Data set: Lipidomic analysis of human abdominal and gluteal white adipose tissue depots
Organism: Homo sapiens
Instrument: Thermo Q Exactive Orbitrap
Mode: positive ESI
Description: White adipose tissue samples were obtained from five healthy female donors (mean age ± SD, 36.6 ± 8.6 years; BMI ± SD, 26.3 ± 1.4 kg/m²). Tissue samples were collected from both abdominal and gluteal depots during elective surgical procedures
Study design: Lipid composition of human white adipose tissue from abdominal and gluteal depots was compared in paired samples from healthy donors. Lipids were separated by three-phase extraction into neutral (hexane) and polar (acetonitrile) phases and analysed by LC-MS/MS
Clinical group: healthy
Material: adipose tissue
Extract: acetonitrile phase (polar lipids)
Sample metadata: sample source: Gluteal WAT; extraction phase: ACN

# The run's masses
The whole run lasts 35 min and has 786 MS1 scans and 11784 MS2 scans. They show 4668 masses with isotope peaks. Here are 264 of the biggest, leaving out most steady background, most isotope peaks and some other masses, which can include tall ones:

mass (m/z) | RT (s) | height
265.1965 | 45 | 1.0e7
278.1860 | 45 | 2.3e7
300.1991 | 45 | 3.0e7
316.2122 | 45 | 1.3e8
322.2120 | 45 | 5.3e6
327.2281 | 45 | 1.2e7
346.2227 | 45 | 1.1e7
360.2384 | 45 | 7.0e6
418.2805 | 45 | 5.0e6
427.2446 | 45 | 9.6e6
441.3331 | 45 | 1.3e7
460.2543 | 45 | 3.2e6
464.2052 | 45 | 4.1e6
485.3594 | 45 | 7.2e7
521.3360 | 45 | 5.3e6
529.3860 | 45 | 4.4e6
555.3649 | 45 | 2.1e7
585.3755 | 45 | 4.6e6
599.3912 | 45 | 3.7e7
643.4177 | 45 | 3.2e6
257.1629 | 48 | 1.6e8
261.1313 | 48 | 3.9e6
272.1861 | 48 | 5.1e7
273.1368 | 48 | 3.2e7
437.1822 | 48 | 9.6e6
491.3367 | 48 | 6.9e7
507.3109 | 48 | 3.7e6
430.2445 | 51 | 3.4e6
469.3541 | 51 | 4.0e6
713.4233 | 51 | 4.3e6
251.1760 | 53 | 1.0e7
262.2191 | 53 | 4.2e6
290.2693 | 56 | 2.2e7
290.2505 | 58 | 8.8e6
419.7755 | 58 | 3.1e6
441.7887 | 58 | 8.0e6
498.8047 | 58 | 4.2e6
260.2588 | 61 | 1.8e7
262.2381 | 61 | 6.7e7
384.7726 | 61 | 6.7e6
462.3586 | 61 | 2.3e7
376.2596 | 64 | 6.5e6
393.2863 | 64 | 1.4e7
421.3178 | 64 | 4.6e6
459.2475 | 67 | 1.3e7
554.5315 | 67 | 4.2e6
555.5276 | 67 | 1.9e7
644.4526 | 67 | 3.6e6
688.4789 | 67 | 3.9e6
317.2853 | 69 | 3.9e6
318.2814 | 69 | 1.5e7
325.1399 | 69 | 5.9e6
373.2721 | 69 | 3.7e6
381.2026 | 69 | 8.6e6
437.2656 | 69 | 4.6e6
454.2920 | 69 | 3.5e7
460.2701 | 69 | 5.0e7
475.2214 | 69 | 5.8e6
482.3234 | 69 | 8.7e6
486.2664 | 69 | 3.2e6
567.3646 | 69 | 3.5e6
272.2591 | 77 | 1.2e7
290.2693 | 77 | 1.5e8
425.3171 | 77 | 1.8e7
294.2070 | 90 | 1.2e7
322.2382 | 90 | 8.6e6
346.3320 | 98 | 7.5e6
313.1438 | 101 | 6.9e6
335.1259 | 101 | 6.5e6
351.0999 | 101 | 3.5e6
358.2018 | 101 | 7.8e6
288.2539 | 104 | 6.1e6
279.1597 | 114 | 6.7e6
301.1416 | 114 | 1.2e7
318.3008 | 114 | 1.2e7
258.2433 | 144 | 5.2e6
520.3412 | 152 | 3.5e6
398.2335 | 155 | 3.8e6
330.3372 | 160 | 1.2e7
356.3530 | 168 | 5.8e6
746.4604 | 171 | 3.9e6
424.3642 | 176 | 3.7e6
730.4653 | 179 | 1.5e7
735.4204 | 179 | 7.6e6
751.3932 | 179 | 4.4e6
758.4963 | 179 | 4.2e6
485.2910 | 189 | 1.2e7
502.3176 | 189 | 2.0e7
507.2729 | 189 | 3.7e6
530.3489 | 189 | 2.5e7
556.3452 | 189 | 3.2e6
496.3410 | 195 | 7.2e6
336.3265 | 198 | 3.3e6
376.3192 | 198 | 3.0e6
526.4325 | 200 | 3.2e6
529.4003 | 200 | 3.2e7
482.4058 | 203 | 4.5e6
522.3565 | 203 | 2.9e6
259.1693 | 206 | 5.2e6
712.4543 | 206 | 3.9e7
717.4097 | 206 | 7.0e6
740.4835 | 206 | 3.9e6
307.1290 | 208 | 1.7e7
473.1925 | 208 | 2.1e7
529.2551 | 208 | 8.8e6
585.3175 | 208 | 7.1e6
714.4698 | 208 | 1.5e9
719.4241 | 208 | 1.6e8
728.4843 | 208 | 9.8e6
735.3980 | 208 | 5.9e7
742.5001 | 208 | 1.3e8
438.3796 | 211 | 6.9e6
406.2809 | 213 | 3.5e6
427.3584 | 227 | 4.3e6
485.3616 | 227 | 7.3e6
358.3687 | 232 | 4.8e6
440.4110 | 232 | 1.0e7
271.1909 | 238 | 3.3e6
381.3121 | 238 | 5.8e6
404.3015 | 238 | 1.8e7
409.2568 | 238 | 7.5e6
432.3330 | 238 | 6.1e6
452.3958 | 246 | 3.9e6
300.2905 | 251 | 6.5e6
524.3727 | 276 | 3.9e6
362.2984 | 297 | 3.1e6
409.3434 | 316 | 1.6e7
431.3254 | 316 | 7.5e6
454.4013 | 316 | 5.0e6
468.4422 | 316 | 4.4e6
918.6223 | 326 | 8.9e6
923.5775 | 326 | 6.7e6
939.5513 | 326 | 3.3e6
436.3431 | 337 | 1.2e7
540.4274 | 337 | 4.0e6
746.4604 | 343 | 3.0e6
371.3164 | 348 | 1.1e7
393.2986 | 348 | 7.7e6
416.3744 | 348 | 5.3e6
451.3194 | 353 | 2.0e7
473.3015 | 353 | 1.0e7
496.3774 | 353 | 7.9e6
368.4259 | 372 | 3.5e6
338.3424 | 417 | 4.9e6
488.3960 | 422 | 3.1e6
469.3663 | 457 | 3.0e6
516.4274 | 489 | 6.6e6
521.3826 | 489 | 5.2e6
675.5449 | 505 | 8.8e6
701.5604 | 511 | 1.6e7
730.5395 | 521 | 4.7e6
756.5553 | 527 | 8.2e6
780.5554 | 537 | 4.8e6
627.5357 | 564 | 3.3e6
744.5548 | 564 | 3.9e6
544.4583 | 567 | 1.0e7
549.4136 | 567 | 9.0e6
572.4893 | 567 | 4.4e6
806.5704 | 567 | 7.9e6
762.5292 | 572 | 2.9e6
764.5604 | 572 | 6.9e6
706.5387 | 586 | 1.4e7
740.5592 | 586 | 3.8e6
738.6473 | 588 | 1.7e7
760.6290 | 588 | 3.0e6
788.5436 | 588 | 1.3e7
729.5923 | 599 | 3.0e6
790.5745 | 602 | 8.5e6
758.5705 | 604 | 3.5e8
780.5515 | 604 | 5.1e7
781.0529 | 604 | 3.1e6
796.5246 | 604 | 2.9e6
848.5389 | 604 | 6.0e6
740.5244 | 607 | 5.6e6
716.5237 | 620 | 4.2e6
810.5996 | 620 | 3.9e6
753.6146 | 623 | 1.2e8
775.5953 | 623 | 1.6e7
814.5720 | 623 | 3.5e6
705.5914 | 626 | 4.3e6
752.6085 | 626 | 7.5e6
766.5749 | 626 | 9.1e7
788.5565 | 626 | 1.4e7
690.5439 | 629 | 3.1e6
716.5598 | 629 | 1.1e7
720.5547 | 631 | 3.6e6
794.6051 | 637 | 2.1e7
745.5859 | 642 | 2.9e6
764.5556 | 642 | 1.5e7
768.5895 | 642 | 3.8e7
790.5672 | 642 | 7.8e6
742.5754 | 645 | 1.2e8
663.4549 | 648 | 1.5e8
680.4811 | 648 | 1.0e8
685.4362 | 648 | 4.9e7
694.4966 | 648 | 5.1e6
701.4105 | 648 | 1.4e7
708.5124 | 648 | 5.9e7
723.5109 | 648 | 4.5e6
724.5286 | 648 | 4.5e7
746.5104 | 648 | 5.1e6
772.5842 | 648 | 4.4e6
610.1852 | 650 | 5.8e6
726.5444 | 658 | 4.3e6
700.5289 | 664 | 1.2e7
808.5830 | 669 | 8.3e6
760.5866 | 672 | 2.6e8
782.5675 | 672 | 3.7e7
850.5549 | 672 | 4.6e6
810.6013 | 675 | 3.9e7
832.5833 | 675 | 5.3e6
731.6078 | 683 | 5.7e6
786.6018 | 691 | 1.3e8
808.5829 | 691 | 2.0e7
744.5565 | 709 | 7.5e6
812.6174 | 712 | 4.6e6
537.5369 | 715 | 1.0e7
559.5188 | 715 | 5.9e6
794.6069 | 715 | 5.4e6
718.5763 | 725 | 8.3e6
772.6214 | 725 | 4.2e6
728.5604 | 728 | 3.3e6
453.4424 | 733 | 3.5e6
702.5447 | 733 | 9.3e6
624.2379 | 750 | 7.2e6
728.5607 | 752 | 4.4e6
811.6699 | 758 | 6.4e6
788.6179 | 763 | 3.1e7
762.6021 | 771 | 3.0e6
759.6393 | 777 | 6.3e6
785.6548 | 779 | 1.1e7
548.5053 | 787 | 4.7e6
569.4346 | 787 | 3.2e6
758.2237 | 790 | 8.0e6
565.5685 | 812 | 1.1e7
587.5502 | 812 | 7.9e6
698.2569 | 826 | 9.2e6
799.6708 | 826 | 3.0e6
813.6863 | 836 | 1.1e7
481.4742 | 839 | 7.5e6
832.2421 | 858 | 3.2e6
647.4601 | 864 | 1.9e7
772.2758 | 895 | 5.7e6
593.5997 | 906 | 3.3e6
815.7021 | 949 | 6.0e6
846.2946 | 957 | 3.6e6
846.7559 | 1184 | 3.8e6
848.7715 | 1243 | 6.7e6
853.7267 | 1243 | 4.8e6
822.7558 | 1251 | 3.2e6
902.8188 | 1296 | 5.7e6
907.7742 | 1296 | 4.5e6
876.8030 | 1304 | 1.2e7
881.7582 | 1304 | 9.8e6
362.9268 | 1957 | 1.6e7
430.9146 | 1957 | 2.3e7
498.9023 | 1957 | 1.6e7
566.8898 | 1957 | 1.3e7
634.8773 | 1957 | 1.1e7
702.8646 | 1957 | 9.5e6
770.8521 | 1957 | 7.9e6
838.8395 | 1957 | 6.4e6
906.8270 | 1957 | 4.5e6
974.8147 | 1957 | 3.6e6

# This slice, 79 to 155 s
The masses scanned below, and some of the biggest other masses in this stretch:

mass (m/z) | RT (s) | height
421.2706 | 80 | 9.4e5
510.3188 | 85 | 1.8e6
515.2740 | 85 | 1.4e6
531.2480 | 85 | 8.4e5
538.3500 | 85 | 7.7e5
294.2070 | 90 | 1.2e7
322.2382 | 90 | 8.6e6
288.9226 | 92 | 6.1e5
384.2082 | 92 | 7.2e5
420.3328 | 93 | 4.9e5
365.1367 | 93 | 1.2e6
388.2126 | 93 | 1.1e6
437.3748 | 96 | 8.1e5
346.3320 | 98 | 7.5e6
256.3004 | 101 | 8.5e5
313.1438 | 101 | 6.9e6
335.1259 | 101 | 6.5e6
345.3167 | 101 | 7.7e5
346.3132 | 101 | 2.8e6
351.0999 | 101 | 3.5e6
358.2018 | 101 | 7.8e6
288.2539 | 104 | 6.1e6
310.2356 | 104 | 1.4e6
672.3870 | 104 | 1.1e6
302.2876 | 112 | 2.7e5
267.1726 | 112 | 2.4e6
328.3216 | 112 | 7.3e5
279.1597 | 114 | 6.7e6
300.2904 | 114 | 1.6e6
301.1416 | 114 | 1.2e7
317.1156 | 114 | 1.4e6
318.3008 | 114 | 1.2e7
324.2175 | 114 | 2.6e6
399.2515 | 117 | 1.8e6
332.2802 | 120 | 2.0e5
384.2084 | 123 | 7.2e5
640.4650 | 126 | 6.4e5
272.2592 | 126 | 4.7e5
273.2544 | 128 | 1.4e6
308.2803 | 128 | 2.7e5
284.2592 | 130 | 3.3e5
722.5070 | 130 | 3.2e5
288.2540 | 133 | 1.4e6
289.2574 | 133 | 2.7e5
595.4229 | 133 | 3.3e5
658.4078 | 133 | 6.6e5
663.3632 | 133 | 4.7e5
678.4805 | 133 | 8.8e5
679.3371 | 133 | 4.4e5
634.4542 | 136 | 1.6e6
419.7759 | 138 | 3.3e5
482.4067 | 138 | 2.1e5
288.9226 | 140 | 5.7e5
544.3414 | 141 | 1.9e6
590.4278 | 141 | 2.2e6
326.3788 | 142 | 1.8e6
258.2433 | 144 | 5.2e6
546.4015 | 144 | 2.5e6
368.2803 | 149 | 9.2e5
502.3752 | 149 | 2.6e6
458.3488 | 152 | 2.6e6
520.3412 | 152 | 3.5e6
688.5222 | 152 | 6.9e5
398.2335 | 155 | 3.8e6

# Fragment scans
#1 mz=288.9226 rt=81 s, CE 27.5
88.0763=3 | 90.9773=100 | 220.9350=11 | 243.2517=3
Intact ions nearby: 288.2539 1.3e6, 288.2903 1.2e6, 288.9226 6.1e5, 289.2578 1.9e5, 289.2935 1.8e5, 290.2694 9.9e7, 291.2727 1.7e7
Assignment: Reads as inorganic or metal-containing ion.

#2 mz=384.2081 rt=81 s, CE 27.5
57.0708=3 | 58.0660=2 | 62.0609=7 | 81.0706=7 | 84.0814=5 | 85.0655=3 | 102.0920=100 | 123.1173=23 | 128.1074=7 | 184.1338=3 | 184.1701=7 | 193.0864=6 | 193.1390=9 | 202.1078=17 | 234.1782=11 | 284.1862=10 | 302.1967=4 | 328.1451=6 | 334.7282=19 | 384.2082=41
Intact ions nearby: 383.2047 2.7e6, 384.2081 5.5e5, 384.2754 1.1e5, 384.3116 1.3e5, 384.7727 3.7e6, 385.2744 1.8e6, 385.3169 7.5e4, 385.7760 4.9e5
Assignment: Ion formula C18H32NaO7+; adduct and structure open. What was isolated is the M+1 isotope of that ion.

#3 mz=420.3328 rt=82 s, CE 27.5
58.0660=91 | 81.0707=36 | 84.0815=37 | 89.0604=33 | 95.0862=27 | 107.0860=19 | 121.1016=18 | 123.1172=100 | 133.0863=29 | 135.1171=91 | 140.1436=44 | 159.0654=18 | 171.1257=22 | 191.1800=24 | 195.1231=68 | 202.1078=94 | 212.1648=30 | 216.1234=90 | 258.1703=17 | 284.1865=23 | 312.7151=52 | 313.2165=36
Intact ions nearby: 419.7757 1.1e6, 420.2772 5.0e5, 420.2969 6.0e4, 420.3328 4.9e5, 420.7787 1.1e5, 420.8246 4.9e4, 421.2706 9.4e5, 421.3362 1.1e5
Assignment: Tentative formulas, best first: C22H46NO6+, score 0.67. Under C22H46NO6+: fragment formulas: 216.1234 C10H18NO4+, 212.1648 C12H22NO2+, 202.1078 C9H16NO4+, 195.1231 C8H19O5+, 191.1800 C14H23+, 159.0654 C7H11O4+, 135.1171 C10H15+, 123.1172 C9H15+, 121.1016 C9H13+, 107.0860 C8H11+, 95.0862 C7H11+, 81.0707 C6H9+. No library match. The spectrum may be mixed.

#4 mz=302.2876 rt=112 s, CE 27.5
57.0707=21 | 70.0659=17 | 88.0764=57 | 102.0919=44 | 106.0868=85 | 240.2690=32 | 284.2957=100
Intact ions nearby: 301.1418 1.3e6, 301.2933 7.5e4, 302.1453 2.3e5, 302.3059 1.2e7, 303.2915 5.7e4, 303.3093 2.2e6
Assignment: Fragments with one fitting formula: 102.0919 C5H12NO+, 88.0764 C4H10NO+. No confident formula. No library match. The spectrum may be mixed.

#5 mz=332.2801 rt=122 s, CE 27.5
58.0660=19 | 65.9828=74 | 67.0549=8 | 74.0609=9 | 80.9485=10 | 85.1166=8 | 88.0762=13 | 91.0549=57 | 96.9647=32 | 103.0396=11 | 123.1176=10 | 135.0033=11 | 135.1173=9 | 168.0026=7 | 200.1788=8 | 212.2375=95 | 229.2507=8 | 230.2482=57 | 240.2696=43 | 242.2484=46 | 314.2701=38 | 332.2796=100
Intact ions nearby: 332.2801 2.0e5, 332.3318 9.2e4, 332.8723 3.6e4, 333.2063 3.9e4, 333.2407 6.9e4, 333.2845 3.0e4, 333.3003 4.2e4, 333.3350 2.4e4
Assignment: Tentative composition C18H38NO4+.
Fragment ions: 58.0660 C3H8N+; 67.0549 C5H7+; 74.0609 C3H8NO+; 88.0762 C4H10NO+; 91.0549 C7H7+; 103.0396 C4H7O3+; 123.1176 C9H15+; 135.1173 C10H15+; 212.2375 C14H30N+; 230.2482 C14H32NO+; 240.2696 C16H34N+ (loss of C2H4O4); 242.2484 C15H32NO+ (loss of C3H6O3); 314.2701 C18H36NO3+ (loss of H2O); 332.2796 C18H38NO4+ precursor
Structure candidates for C18H37NO4 [M+H]+, most likely first: 1-dodecyl-2-(hydroxymethyl)piperidine-3,4,5-triol, CCCCCCCCCCCCN1CC(O)C(O)C(O)C1CO, p=22%; carboxymethyl-dodecyl-bis(2-hydroxyethyl)azanium, CCCCCCCCCCCC[N+](CCO)(CCO)CC(=O)[O-], p=5%; other, p=73%

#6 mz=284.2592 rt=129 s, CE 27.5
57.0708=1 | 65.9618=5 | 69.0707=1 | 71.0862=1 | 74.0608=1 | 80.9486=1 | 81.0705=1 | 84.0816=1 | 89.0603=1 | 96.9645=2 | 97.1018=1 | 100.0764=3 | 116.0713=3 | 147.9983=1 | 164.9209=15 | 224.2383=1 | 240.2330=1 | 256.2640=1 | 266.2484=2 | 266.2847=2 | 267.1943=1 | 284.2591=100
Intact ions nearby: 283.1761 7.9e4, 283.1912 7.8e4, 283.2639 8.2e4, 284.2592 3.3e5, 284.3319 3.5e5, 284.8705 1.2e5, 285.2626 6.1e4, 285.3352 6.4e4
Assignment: Tentative composition C17H34NO2+. The spectrum may be mixed.

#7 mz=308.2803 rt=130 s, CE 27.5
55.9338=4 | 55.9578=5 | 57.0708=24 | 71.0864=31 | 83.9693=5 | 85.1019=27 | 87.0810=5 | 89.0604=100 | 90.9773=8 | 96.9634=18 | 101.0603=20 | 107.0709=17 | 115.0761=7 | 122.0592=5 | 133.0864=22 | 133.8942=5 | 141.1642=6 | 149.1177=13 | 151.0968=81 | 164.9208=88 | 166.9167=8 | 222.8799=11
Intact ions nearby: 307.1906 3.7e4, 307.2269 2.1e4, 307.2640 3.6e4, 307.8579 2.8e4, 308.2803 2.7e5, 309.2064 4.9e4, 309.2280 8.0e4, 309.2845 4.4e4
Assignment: Likely formula C16H34O4 ([M+NH4]+, ion C16H38NO4+). Class: Organooxygen compounds.
Fragment ions: 57.0708 C4H9+; 71.0864 C5H11+; 85.1019 C6H13+; 87.0810 C5H11O+; 101.0603 C5H9O2+; 107.0709 C4H11O3+; 115.0761 C6H11O2+; 141.1642 C10H21+; 149.1177 C7H17O3+; 151.0968 C6H15O4+
Structure candidates for C16H34O4 [M+NH4]+, most likely first: 2-[2-(2-decoxyethoxy)ethoxy]ethanol, CCCCCCCCCCOCCOCCOCCO, p=39%; 2-[2-(2-decan-2-yloxyethoxy)ethoxy]ethanol, CCCCCCCCC(C)OCCOCCOCCO, p=16%; 2-[2-[2-(3-methylnonoxy)ethoxy]ethoxy]ethanol, CCCCCCC(C)CCOCCOCCOCCO, p=3%; 2-[2-(2-decan-3-yloxyethoxy)ethoxy]ethanol, CCCCCCCC(CC)OCCOCCOCCO, p=3%; other, p=39%

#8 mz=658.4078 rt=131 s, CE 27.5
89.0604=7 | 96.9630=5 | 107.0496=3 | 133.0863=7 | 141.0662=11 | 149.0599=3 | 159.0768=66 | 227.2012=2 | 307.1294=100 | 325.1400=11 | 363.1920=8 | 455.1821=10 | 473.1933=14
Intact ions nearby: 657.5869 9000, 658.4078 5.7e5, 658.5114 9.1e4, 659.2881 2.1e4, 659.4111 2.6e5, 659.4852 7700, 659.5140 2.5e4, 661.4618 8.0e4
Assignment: Tentatively CCc1cc(CCC(=O)OCCNC(=O)C(=O)NCCOC(=O)CCc2cc(CC)c(O)c(C(C)(C)C)c2)cc(C(C)(C)C)c1O or a related isomer (C36H52N2O8, [M+NH4]+). Class: Carboxylic acids and derivatives.
Fragment ions: 141.0662 C6H9N2O2+; 159.0768 C6H11N2O3+; 307.1294 C15H19N2O5+; 325.1400 C15H21N2O6+; 363.1920 C19H27N2O5+; 473.1933 C24H29N2O8+

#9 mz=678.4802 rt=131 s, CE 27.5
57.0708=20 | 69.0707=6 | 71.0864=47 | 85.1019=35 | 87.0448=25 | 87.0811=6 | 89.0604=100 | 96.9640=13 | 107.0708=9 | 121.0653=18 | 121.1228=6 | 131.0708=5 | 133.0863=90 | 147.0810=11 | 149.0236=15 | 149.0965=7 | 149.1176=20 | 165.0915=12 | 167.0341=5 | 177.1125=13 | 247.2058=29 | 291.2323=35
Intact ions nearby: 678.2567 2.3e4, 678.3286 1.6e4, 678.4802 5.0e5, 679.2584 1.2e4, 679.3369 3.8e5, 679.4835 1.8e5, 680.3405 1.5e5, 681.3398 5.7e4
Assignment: Likely formula C35H64O11 ([M+NH4]+, ion C35H68NO11+). Class: Phenol ethers.
Fragment ions: 57.0708 C4H9+; 69.0707 C5H9+; 71.0864 C5H11+; 85.1019 C6H13+; 87.0448 C4H7O2+; 87.0811 C5H11O+; 89.0604 C4H9O2+; 107.0708 C4H11O3+; 121.0653 C8H9O+; 131.0708 C6H11O3+; 133.0863 C6H13O3+; 147.0810 C10H11O+; 149.0236 C8H5O3+; 149.0965 C10H13O+; 149.1176 C7H17O3+; 165.0915 C10H13O2+; 167.0341 C8H7O4+; 177.1125 C8H17O4+; 247.2058 C17H27O+; 291.2323 C19H31O2+
Structure candidates for C35H64O11 [M+NH4]+, most likely first: CCCCCCCCCc1ccc(OCCOCCOCCOCCOCCOCCOCCOCCOCCOCCO)cc1, p=29%; CCCCCCC(C)(C)c1ccc(OCCOCCOCCOCCOCCOCCOCCOCCOCCOCCO)cc1, p=14%; CC(C)C(C)CC(C)(C)c1ccc(OCCOCCOCCOCCOCCOCCOCCOCCOCCOCCO)cc1, p=6%; CC(C)CCCCCCc1ccc(OCCOCCOCCOCCOCCOCCOCCOCCOCCOCCO)cc1, p=3%; other, p=48%

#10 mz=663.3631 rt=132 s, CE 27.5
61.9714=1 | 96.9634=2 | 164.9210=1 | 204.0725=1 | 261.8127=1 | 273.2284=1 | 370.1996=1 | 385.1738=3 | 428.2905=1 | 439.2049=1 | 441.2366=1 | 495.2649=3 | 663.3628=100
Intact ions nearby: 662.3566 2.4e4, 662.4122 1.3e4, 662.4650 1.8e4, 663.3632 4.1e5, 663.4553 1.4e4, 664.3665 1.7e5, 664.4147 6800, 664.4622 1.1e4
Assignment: Appears at about the same time as scan 8, and together they fit one molecule, C36H52N2O8, as [M+NH4]+ there and [M+Na]+ here. So this ion is probably C36H52N2NaO8+.

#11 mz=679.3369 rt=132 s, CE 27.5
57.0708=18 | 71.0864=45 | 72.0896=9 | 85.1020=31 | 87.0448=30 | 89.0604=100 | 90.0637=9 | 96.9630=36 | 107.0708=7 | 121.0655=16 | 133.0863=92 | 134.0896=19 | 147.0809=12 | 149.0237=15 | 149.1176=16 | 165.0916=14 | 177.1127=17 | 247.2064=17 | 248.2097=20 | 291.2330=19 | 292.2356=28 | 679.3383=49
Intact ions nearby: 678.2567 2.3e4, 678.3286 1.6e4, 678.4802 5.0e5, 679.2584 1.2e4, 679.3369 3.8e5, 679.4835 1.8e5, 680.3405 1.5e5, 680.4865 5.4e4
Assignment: Comes out with scan 8, and the two masses fit one molecule, C36H52N2O8, as [M+NH4]+ there and [M+K]+ here. The ion is then C36H52KN2O8+.
Fragment ions: 57.0708 C4H9+; 71.0864 C5H11+; 85.1020 C6H13+; 87.0448 C4H7O2+; 107.0708 C4H11O3+; 121.0655 C8H9O+; 147.0809 C10H11O+; 149.0237 C8H5O3+; 149.1176 C7H17O3+; 165.0916 C10H13O2+; 247.2064 C17H27O+; 291.2330 C19H31O2+; 679.3383 C36H52KN2O8+ precursor

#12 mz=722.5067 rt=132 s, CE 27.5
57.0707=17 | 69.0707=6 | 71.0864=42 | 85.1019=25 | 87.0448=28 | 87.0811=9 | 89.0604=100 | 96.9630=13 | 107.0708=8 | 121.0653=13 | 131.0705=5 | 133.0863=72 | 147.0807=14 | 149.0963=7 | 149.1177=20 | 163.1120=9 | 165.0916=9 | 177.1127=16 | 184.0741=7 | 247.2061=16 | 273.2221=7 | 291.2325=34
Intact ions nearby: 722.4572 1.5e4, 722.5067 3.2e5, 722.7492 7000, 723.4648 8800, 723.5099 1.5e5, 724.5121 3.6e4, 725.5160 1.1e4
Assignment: Tentatively CCCCCCCCCc1ccc(OCCOCCOCCOCCOCCOCCOCCOCCOCCOCCOCCO)cc1 or a related isomer (C37H68O12, [M+NH4]+). Class: Phenol ethers.
Fragment ions: 57.0707 C4H9+; 69.0707 C5H9+; 71.0864 C5H11+; 85.1019 C6H13+; 87.0448 C4H7O2+; 87.0811 C5H11O+; 89.0604 C4H9O2+; 107.0708 C4H11O3+; 121.0653 C8H9O+; 131.0705 C6H11O3+; 133.0863 C6H13O3+; 147.0807 C10H11O+; 149.0963 C10H13O+; 149.1177 C7H17O3+; 163.1120 C11H15O+; 165.0916 C10H13O2+; 177.1127 C8H17O4+; 247.2061 C17H27O+; 273.2221 C19H29O+; 291.2325 C19H31O2+
Structure candidates for C37H68O12 [M+NH4]+, most likely first: CCCCCCCCCc1ccc(OCCOCCOCCOCCOCCOCCOCCOCCOCCOCCOCCO)cc1, p=37%; CCCCCCC(C)(C)c1ccc(OCCOCCOCCOCCOCCOCCOCCOCCOCCOCCOCCO)cc1, p=11%; CCC(C)CCC(CC)c1ccc(OCCOCCOCCOCCOCCOCCOCCOCCOCCOCCOCCO)cc1, p=6%; other, p=46%

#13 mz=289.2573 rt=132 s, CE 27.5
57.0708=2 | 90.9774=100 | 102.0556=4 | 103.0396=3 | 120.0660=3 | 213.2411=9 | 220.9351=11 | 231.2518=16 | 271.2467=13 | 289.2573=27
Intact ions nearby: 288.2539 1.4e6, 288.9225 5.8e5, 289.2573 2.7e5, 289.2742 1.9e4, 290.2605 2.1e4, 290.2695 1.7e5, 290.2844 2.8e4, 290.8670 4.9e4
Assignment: Ion formula C16H34NO3+; adduct and structure open. What was isolated is the M+1 isotope of that ion. The spectrum may be mixed.

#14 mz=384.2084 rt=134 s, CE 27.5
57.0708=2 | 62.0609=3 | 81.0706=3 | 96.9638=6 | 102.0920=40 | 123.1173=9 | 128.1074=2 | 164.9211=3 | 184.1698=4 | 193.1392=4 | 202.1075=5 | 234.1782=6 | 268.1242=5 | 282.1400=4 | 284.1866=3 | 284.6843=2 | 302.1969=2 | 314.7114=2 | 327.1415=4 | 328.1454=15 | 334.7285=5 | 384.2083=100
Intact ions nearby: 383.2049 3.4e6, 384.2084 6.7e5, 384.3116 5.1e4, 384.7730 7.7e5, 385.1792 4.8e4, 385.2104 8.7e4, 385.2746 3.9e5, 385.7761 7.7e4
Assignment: Ion formula C18H32NaO7+; adduct and structure open. What was isolated is the M+1 isotope of that ion.

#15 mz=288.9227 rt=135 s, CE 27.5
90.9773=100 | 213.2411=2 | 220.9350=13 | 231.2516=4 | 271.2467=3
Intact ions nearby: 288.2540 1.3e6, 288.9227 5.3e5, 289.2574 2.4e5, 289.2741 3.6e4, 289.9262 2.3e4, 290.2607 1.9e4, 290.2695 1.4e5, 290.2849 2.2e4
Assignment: Reads as inorganic or metal-containing ion. This scan alone may not settle the call.

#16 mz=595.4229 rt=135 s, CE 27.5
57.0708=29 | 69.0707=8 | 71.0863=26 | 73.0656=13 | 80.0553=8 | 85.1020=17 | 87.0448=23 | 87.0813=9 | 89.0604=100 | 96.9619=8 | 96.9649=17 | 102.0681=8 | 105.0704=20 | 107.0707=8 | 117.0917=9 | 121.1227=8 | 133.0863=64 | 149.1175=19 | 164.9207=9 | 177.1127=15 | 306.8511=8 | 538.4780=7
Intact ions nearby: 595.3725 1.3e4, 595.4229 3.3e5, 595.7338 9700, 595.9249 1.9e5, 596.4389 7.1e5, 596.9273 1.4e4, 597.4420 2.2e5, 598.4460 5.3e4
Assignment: Fragments with one fitting formula: 149.1175 C7H17O3+, 133.0863 C6H13O3+, 117.0917 C6H13O2+, 107.0707 C4H11O3+, 105.0704 C8H9+, 89.0604 C4H9O2+. Possible markers: 133.0863 (polyethylene glycol unit), 89.0604 (polyethylene glycol unit). Tentative formulas, best first: C34H59O8+, score 0.17. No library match.

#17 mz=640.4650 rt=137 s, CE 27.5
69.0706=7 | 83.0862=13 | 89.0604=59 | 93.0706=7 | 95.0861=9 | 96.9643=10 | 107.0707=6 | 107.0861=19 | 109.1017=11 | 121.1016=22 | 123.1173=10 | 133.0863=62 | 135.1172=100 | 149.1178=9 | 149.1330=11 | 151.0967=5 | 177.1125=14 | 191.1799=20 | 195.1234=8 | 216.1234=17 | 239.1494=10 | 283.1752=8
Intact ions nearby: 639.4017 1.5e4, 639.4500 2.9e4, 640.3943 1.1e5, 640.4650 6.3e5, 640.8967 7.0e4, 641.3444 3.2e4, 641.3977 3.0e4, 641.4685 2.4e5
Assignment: Tentative composition C32H66NO11+. This spectrum alone may not be enough to confirm it.
Fragment ions: 69.0706 C5H9+; 83.0862 C6H11+; 89.0604 C4H9O2+; 93.0706 C7H9+; 95.0861 C7H11+; 107.0707 C4H11O3+; 107.0861 C8H11+; 109.1017 C8H13+; 121.1016 C9H13+; 123.1173 C9H15+; 133.0863 C6H13O3+; 135.1172 C10H15+; 149.1178 C7H17O3+; 149.1330 C11H17+; 151.0967 C6H15O4+; 177.1125 C8H17O4+; 191.1799 C14H23+; 195.1234 C8H19O5+; 216.1234 C10H18NO4+; 239.1494 C10H23O6+; 283.1752 C12H27O7+

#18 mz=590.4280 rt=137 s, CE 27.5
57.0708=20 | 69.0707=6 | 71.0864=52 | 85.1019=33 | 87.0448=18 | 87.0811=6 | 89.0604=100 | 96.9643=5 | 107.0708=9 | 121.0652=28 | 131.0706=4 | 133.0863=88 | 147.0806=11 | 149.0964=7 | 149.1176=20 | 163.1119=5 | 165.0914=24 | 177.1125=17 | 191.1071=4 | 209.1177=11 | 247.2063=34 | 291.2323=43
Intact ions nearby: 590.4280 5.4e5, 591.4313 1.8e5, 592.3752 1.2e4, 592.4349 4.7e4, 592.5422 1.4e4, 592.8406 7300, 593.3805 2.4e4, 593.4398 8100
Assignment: Tentatively CCCCCCCCCc1ccc(OCCOCCOCCOCCOCCOCCOCCOCCO)cc1 or a related isomer (C31H56O9, [M+NH4]+). Class: Phenol ethers.
Fragment ions: 57.0708 C4H9+; 69.0707 C5H9+; 71.0864 C5H11+; 85.1019 C6H13+; 87.0448 C4H7O2+; 87.0811 C5H11O+; 107.0708 C4H11O3+; 121.0652 C8H9O+; 131.0706 C6H11O3+; 147.0806 C10H11O+; 149.0964 C10H13O+; 149.1176 C7H17O3+; 163.1119 C11H15O+; 165.0914 C10H13O2+; 191.1071 C12H15O2+; 209.1177 C12H17O3+; 247.2063 C17H27O+; 291.2323 C19H31O2+
Structure candidates for C31H56O9 [M+NH4]+, most likely first: CCCCCCCCCc1ccc(OCCOCCOCCOCCOCCOCCOCCOCCO)cc1, p=42%; CCCCCCC(C)(C)c1ccc(OCCOCCOCCOCCOCCOCCOCCOCCO)cc1, p=7%; CCC(C)CCC(CC)c1ccc(OCCOCCOCCOCCOCCOCCOCCOCCO)cc1, p=3%; other, p=48%

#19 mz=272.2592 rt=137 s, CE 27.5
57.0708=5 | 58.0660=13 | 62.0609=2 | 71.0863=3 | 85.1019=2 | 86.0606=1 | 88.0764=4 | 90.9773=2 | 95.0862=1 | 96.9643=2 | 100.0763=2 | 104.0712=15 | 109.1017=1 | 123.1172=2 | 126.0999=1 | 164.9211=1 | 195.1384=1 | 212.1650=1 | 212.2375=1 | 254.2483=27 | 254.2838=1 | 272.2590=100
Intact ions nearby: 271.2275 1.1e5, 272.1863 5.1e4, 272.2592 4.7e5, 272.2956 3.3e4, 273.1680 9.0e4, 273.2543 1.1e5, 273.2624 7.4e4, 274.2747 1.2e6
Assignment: Likely 2-(Dodecyldimethylammonio)acetate, CCCCCCCCCCCC[N+](C)(C)CC(=O)[O-] or a close isomer (C16H33NO2, [M+H]+).
Fragment ions: 57.0708 C4H9+; 58.0660 C3H8N+; 62.0609 C2H8NO+; 71.0863 C5H11+; 85.1019 C6H13+; 88.0764 C4H10NO+; 95.0862 C7H11+; 100.0763 C5H10NO+; 104.0712 C4H10NO2+; 123.1172 C9H15+; 212.2375 C14H30N+ (loss of C2H4O2); 254.2483 C16H32NO+ (loss of H2O); 272.2590 C16H34NO2+ precursor

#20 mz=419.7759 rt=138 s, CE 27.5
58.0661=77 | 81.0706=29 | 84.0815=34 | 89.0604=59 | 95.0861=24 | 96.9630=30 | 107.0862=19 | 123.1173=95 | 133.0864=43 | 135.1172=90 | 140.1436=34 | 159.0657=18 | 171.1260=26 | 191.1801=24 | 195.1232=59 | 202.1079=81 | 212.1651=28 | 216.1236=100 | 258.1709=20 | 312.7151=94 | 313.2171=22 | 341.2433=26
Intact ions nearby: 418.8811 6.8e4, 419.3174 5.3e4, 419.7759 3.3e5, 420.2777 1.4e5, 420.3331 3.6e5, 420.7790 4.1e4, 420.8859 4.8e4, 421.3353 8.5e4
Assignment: Fragments with one fitting formula: 159.0657 C7H11O4+, 140.1436 C9H18N+, 135.1172 C10H15+, 133.0864 C6H13O3+, 123.1173 C9H15+, 107.0862 C8H11+, 95.0861 C7H11+, 89.0604 C4H9O2+, 81.0706 C6H9+. Possible markers: 133.0864 (polyethylene glycol unit), 89.0604 (polyethylene glycol unit). No confident formula. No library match.

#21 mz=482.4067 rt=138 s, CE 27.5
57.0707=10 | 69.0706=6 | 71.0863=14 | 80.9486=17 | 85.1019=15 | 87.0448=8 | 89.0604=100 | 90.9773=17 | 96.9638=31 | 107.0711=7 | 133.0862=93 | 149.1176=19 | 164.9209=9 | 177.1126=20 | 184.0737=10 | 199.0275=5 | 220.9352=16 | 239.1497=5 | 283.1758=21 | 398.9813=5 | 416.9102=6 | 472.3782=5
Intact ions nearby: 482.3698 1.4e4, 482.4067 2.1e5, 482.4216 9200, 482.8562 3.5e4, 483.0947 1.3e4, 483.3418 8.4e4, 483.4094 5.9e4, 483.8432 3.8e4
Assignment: Likely formula C25H52O7 ([M+NH4]+, ion C25H56NO7+).
Fragment ions: 57.0707 C4H9+; 69.0706 C5H9+; 71.0863 C5H11+; 85.1019 C6H13+; 87.0448 C4H7O2+; 107.0711 C4H11O3+; 149.1176 C7H17O3+; 239.1497 C10H23O6+; 283.1758 C12H27O7+
Structure candidates for C25H52O7 [M+NH4]+, most likely first: CCCCCCCCCCCCCOCCOCCOCCOCCOCCOCCO, p=23%; CCCCCCCCCCCC(C)OCCOCCOCCOCCOCCOCCO (in silico), p=6%; other, p=71%

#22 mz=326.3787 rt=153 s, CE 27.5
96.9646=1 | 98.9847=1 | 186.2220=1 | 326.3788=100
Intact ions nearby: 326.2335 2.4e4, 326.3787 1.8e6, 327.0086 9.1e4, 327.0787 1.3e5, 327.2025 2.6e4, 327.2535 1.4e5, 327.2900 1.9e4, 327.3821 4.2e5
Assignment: Likely Didecyl-dimethylammonium, CCCCCCCCCC[N+](C)(C)CCCCCCCCCC or a close isomer (C22H48N, [M]+).

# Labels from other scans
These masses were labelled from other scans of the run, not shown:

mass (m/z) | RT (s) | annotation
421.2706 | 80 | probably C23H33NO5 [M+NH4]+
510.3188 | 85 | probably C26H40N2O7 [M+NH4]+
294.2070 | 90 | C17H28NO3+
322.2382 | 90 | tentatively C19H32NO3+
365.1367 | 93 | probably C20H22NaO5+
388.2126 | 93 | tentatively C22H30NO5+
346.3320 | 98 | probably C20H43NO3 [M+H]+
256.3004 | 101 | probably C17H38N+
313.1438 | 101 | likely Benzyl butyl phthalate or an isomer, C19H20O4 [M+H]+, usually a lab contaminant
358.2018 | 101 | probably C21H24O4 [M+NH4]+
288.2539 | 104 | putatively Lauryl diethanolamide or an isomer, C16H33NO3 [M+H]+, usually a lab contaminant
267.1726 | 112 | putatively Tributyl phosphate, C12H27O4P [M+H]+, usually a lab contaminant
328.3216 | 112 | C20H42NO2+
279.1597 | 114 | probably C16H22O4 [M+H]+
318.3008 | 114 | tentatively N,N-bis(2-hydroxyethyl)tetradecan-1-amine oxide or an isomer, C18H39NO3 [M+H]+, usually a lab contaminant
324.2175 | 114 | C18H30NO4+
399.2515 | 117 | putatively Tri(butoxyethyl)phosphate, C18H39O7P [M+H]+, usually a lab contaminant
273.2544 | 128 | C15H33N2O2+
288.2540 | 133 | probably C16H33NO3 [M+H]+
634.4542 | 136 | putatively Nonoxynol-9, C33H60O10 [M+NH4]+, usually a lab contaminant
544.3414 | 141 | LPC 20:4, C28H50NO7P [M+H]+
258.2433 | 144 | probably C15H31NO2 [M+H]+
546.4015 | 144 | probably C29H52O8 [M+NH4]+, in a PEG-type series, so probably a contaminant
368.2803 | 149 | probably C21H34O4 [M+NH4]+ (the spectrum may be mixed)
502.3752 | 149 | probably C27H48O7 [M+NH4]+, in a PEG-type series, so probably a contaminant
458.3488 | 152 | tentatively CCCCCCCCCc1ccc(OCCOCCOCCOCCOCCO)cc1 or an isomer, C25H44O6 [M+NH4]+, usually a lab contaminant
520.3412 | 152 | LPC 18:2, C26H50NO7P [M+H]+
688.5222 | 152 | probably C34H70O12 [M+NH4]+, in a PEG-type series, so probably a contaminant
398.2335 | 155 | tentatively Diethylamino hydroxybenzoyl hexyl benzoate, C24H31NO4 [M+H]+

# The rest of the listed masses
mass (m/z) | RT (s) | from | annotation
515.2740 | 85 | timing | probably [M+Na]+ of the molecule that gives 510.3188 (C26H40N2O7)
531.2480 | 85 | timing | probably [M+K]+ of the molecule that gives 510.3188 (C26H40N2O7)
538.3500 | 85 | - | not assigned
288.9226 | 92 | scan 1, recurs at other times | probably an inorganic or metal-containing ion (perhaps background, or a peak's tail)
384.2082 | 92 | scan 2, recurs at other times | perhaps an isotope peak of C18H32NaO7+ (perhaps background, or a peak's tail)
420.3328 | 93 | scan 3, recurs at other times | not assigned (perhaps background, or a peak's tail)
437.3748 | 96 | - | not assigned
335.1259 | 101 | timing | probably [M+Na]+ of the molecule that gives 313.1438 (likely Benzyl butyl phthalate or an isomer), usually a lab contaminant
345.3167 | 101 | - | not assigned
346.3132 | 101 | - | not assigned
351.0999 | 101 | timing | probably [M+K]+ of the molecule that gives 313.1438 (likely Benzyl butyl phthalate or an isomer), usually a lab contaminant
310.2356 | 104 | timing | probably [M+Na]+ of the molecule that gives 288.2539 (putatively Lauryl diethanolamide or an isomer), usually a lab contaminant
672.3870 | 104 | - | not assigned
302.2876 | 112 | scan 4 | not assigned
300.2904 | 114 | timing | probably [M+H-H2O]+ of the molecule that gives 318.3008 (C18H39NO3), usually a lab contaminant
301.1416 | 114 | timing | probably [M+Na]+ of the molecule that gives 279.1597 (C16H22O4)
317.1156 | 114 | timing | probably [M+K]+ of the molecule that gives 279.1597 (C16H22O4)
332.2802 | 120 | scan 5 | tentatively C18H38NO4+
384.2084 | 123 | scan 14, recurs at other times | perhaps an isotope peak of C18H32NaO7+ (perhaps background, or a peak's tail)
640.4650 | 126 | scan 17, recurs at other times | tentatively C32H66NO11+ (perhaps background, or a peak's tail)
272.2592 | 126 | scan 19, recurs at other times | likely 2-(Dodecyldimethylammonio)acetate or an isomer, C16H33NO2 [M+H]+, usually a lab contaminant (perhaps background, or a peak's tail)
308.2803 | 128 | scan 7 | probably C16H34O4 [M+NH4]+
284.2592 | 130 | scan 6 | tentatively C17H34NO2+ (the spectrum may be mixed)
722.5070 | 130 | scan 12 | tentatively CCCCCCCCCc1ccc(OCCOCCOCCOCCOCCOCCOCCOCCOCCOCCOCCO)cc1 or an isomer, C37H68O12 [M+NH4]+, usually a lab contaminant
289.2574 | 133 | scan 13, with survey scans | probably an isotope peak of 288.2540
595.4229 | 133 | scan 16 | not assigned
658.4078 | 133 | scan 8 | tentatively CCc1cc(CCC(=O)OCCNC(=O)C(=O)NCCOC(=O)CCc2cc(CC)c(O)c(C(C)(C)C)c2)cc(C(C)(C)C)c1O or an isomer, C36H52N2O8 [M+NH4]+, usually a lab contaminant
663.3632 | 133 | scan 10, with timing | probably [M+Na]+ of the molecule that gives 658.4078 (C36H52N2O8), usually a lab contaminant
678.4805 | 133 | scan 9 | probably C35H64O11 [M+NH4]+, in a PEG-type series, so probably a contaminant
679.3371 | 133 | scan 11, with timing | probably [M+K]+ of the molecule that gives 658.4078 (C36H52N2O8), usually a lab contaminant
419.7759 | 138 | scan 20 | not assigned
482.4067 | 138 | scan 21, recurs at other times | probably C25H52O7 [M+NH4]+ (perhaps background, or a peak's tail)
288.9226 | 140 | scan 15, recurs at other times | probably an inorganic or metal-containing ion (perhaps background, or a peak's tail)
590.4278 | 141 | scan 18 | tentatively CCCCCCCCCc1ccc(OCCOCCOCCOCCOCCOCCOCCOCCO)cc1 or an isomer, C31H56O9 [M+NH4]+, usually a lab contaminant
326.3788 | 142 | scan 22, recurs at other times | likely Didecyl-dimethylammonium or an isomer, C22H48N [M]+, usually a lab contaminant (perhaps background, or a peak's tail)

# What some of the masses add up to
- At 85 s, 3 masses probably come from one molecule, C26H40N2O7: 510.3188 [M+NH4]+, 515.2740 [M+Na]+ and 531.2480 [M+K]+.
- At 101 s, 3 masses probably come from one molecule, likely Benzyl butyl phthalate or an isomer (C19H20O4), usually a lab contaminant: 313.1438 [M+H]+, 335.1259 [M+Na]+ and 351.0999 [M+K]+.
- At 104 s, 2 masses probably come from one molecule, putatively Lauryl diethanolamide or an isomer (C16H33NO3), usually a lab contaminant: 288.2539 [M+H]+ and 310.2356 [M+Na]+.
- At 114 s, 2 masses probably come from one molecule, tentatively N,N-bis(2-hydroxyethyl)tetradecan-1-amine oxide or an isomer (C18H39NO3), usually a lab contaminant: 318.3008 [M+H]+ and 300.2904 [M+H-H2O]+.
- At 114 s, 3 masses probably come from one molecule, C16H22O4: 279.1597 [M+H]+, 301.1416 [M+Na]+ and 317.1156 [M+K]+.
- At 133 s, 3 masses probably come from one molecule, tentatively CCc1cc(CCC(=O)OCCNC(=O)C(=O)NCCOC(=O)CCc2cc(CC)c(O)c(C(C)(C)C)c2)cc(C(C)(C)C)c1O or an isomer (C36H52N2O8), usually a lab contaminant: 658.4078 [M+NH4]+, 663.3632 [M+Na]+ and 679.3371 [M+K]+.